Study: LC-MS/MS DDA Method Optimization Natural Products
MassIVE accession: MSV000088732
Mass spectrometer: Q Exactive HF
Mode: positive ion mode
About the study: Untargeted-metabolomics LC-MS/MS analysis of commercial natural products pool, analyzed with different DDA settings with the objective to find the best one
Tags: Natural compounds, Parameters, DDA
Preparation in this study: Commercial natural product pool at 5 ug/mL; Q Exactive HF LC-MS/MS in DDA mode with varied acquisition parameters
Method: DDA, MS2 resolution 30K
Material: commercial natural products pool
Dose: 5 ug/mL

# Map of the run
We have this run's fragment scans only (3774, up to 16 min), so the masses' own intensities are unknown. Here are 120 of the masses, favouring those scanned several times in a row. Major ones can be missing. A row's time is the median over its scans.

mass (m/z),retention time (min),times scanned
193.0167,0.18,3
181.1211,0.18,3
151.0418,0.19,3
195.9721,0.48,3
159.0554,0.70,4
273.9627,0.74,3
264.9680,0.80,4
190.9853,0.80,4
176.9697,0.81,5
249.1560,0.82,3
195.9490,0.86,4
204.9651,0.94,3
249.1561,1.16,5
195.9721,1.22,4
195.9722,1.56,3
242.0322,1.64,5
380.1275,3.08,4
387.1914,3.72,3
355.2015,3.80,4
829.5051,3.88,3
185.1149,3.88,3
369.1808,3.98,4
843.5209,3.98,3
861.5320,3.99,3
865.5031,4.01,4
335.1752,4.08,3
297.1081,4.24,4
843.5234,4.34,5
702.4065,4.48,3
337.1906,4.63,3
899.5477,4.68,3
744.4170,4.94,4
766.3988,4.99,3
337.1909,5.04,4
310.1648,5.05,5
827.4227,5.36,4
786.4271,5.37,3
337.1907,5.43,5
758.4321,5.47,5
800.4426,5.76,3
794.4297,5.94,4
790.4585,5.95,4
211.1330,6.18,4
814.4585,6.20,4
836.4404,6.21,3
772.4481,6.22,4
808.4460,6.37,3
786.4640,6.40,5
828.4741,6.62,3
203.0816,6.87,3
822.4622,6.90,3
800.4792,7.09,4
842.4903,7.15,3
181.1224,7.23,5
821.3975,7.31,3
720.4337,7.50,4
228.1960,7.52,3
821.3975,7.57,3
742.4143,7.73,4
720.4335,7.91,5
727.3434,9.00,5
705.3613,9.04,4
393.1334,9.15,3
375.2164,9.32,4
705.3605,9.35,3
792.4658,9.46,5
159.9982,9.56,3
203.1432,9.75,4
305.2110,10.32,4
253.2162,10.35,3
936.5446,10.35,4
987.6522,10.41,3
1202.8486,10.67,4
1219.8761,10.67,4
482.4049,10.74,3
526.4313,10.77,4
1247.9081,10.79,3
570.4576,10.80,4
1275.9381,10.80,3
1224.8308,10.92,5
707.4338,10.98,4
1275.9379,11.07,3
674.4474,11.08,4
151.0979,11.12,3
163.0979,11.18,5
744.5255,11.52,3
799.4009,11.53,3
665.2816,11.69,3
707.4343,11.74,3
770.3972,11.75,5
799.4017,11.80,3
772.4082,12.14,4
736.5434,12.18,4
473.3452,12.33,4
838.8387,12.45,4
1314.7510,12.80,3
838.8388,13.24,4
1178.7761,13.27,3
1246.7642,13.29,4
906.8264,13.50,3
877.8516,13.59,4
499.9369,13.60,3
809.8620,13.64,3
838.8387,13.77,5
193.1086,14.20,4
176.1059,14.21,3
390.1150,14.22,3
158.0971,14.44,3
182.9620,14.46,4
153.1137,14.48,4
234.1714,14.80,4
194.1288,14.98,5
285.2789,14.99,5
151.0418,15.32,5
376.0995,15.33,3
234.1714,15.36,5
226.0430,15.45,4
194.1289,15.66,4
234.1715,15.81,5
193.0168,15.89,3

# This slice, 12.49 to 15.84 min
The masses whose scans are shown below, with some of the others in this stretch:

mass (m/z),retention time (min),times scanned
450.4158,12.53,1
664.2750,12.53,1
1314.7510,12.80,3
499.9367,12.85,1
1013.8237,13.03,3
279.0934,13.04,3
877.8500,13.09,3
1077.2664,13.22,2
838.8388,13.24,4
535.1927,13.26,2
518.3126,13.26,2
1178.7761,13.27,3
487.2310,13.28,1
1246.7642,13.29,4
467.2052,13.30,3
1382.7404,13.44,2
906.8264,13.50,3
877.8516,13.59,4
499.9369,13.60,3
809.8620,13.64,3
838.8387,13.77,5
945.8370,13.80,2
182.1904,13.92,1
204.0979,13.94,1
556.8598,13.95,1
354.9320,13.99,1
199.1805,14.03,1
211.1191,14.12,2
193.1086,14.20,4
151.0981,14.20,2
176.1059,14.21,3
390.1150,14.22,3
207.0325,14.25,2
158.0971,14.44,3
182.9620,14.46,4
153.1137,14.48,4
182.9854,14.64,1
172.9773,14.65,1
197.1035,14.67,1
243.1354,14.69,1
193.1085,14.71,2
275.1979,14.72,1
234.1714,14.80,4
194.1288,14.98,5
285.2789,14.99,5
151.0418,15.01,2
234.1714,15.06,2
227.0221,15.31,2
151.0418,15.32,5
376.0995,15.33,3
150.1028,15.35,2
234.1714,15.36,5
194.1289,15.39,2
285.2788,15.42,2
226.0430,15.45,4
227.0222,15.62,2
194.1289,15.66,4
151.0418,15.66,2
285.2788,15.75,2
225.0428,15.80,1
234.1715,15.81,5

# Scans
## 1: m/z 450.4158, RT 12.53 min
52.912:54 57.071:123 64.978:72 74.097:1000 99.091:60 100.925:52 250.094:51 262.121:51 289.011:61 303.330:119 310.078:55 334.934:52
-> By mass alone: 74.097 C4H12N+, 57.071 C4H9+. Formula: undetermined. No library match.

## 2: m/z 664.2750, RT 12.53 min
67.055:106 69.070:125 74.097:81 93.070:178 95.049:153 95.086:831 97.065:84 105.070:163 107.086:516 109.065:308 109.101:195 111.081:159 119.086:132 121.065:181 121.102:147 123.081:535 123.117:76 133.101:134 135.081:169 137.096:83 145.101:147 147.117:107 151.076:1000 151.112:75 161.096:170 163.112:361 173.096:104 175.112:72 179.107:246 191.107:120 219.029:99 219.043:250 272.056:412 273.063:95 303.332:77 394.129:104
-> Fragment formulas: 151.076 C9H11O2+, 95.086 C7H11+. Ion formula C36H42NO11+; adduct and structure open. Estimated probability 0.93.

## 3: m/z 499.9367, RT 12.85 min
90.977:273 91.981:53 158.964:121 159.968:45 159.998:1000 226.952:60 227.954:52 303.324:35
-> Reads as inorganic or metal-containing ion. Estimated probability 0.80.

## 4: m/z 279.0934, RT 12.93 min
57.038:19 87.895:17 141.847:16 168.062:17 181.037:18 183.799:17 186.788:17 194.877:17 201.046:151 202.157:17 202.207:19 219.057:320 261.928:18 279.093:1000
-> Mass differences fit C6H6 to 201.046. Ion formula probably C18H16OP+.

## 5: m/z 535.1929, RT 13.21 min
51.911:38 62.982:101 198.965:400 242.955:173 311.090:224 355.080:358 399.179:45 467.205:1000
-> Ranked ion formulas (unconfirmed): C23H36O12P+ 0.33. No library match.

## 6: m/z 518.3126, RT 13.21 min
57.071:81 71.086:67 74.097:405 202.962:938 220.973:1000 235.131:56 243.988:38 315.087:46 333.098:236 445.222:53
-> By mass alone: 74.097 C4H12N+, 71.086 C5H11+. Formula: undetermined. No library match.

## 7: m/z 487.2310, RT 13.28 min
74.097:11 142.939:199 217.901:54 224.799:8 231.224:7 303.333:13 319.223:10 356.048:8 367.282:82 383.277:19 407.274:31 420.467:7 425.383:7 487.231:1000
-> Mass differences fit SO3 to 407.274. By mass alone: 74.097 C4H12N+. Formula: undetermined. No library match.

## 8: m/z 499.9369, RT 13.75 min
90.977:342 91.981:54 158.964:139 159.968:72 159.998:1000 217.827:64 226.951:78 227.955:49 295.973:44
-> Reads as inorganic or metal-containing ion. Estimated probability 0.80.

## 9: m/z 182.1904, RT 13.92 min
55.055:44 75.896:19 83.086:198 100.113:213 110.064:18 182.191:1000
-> Assigned product ions: 100.113 C6H14N+, 83.086 C6H11+, 55.055 C4H7+. Ion formula C12H24N+; adduct and structure open. Estimated probability 1.00.

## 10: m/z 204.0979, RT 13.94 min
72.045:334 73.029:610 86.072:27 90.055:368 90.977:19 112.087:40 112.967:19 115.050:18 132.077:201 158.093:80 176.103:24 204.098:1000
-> Fragment formulas: 90.055 C3H8NO2+, 73.029 C3H5O2+, 72.045 C3H6NO+. Ion formula probably C7H14N3O4+. Estimated probability 0.82.

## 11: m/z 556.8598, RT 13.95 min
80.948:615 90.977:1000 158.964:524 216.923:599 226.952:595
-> Reads as inorganic or metal-containing ion. Estimated probability 0.80.

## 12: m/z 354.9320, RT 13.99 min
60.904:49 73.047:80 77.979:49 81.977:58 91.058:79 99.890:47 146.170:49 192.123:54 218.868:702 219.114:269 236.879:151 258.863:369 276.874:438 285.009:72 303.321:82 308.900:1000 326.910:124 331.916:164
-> Reads as inorganic or metal-containing ion. Estimated probability 0.80.

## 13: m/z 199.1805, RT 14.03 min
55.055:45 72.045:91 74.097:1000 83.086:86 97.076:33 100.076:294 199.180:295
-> C11H23N2O+; most likely C11H22N2O as [M+H]+. No structure assigned. Estimated probability 0.96. Likely class: Organic carbonic acids and derivatives.
Ranked candidates for C11H22N2O [M+H]+:
- 3-cyclohexyl-1,1-diethylurea, CCN(CC)C(=O)NC1CCCCC1, p=0.20
- something else, p=0.80

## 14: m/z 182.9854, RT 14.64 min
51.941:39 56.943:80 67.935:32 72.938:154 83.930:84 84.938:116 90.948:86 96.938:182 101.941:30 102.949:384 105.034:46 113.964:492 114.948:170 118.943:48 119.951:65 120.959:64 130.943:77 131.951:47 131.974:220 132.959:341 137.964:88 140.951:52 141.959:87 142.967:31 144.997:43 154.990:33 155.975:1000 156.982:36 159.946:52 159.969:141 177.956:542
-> Reads as inorganic or metal-containing ion. Estimated probability 0.80.

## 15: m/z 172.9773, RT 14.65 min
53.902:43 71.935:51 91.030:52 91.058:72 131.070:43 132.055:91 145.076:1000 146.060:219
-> Formula: undetermined. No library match.

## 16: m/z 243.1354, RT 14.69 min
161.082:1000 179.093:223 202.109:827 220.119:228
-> Ion formula C12H15N6+; adduct and structure open. Another ion of the same compound would help confirm this. Estimated probability 0.97.

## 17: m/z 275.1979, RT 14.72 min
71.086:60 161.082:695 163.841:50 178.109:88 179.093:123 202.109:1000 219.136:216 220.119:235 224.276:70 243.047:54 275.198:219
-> Ion formula C14H23N6+; adduct and structure open. Another ion of the same compound would help confirm this. Estimated probability 0.93.

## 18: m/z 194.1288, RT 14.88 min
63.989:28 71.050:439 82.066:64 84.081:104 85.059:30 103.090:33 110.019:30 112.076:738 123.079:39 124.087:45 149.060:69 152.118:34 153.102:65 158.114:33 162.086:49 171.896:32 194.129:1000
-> Ion formula C10H16N3O+; adduct and structure open. Estimated probability 0.99.

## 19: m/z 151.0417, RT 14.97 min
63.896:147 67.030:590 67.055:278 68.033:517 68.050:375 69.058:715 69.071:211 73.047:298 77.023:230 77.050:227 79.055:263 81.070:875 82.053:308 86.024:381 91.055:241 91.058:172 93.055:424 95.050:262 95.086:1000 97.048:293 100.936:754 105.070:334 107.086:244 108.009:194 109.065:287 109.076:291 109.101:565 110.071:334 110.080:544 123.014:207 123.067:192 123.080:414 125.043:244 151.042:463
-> By mass alone: 93.055 C3H9O3+, 77.023 C2H5O3+, 69.071 C5H9+. Formula: undetermined. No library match.

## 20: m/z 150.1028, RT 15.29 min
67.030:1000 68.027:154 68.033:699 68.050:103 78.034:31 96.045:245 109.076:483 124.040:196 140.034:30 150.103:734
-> Ion formula C8H12N3+; adduct and structure open. A better scan would help confirm this. Estimated probability 0.97.

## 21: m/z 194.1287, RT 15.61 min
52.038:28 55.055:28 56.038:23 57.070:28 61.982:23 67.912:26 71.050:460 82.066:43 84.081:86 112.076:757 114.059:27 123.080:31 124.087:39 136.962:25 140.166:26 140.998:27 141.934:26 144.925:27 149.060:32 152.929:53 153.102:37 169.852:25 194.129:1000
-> Ion formula C10H16N3O+; adduct and structure open. Estimated probability 0.99.

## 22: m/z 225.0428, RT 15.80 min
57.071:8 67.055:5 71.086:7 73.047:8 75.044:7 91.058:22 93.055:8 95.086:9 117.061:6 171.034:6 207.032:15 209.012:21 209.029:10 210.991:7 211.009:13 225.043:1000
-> Mass differences fit H2O to 207.032. By mass alone: 93.055 C3H9O3+, 75.044 C3H7O2+, 71.086 C5H11+. Formula: undetermined. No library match.

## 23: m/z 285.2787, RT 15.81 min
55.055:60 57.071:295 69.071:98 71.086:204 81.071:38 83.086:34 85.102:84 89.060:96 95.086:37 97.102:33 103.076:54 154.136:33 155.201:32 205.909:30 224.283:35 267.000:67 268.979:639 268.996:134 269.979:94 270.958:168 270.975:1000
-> Assigned ions: 103.076 C5H11O2+, 85.102 C6H13+, 71.086 C5H11+, 69.071 C5H9+, 57.071 C4H9+, 55.055 C4H7+. C18H37O2+; most likely C18H36O2 as [M+H]+. No structure assigned. Much of the strong signal is not assigned to this ion.

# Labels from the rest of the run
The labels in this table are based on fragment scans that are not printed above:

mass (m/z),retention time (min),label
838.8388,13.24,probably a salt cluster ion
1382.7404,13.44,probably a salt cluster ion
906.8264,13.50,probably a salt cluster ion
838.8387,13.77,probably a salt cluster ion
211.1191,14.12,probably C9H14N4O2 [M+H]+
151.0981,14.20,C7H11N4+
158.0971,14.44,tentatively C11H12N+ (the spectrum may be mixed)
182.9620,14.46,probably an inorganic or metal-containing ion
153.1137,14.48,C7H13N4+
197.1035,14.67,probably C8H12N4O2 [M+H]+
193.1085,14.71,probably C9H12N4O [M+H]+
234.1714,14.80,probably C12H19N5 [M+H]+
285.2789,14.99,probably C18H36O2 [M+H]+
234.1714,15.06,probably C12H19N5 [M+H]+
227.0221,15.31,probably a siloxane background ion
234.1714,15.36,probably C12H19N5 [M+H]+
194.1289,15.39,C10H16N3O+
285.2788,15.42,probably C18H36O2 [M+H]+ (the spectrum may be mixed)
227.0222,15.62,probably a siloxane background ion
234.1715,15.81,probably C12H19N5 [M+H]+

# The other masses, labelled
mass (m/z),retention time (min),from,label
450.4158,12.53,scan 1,not assigned
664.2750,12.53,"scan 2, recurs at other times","C36H42NO11+ (perhaps background, or a peak's tail)"
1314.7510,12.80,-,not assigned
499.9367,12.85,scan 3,probably an inorganic or metal-containing ion
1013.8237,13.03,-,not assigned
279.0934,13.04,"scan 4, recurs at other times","tentatively C18H16OP+ (perhaps background, or a peak's tail)"
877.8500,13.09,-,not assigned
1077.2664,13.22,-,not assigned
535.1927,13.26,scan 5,not assigned
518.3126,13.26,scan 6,not assigned
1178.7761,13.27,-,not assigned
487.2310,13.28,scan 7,not assigned
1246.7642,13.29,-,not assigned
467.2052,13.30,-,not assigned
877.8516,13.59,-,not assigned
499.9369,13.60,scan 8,probably an inorganic or metal-containing ion
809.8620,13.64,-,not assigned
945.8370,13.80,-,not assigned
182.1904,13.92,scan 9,C12H24N+
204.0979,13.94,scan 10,tentatively C7H14N3O4+
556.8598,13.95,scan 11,probably an inorganic or metal-containing ion
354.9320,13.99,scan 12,probably an inorganic or metal-containing ion
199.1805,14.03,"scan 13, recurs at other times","probably C11H22N2O [M+H]+ (perhaps background, or a peak's tail)"
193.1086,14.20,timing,probably [M+H-H2O]+ of the molecule that gives 211.1191 (C9H14N4O2)
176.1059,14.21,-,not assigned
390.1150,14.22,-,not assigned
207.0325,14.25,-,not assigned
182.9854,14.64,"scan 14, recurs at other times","probably an inorganic or metal-containing ion (perhaps background, or a peak's tail)"
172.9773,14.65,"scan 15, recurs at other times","not assigned (perhaps background, or a peak's tail)"
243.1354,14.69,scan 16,probably C12H15N6+
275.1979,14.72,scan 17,probably C14H23N6+
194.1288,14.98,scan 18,C10H16N3O+
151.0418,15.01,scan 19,not assigned
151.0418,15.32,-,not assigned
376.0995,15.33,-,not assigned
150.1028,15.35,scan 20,probably C8H12N3+
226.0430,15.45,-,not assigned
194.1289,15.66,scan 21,C10H16N3O+
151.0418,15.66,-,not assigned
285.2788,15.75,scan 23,probably C18H36O2 [M+H]+ (the spectrum may be mixed)
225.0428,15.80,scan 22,not assigned

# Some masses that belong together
- At 14.12 min, 2 masses probably come from one molecule, C9H14N4O2: 211.1191 [M+H]+ and 193.1086 [M+H-H2O]+.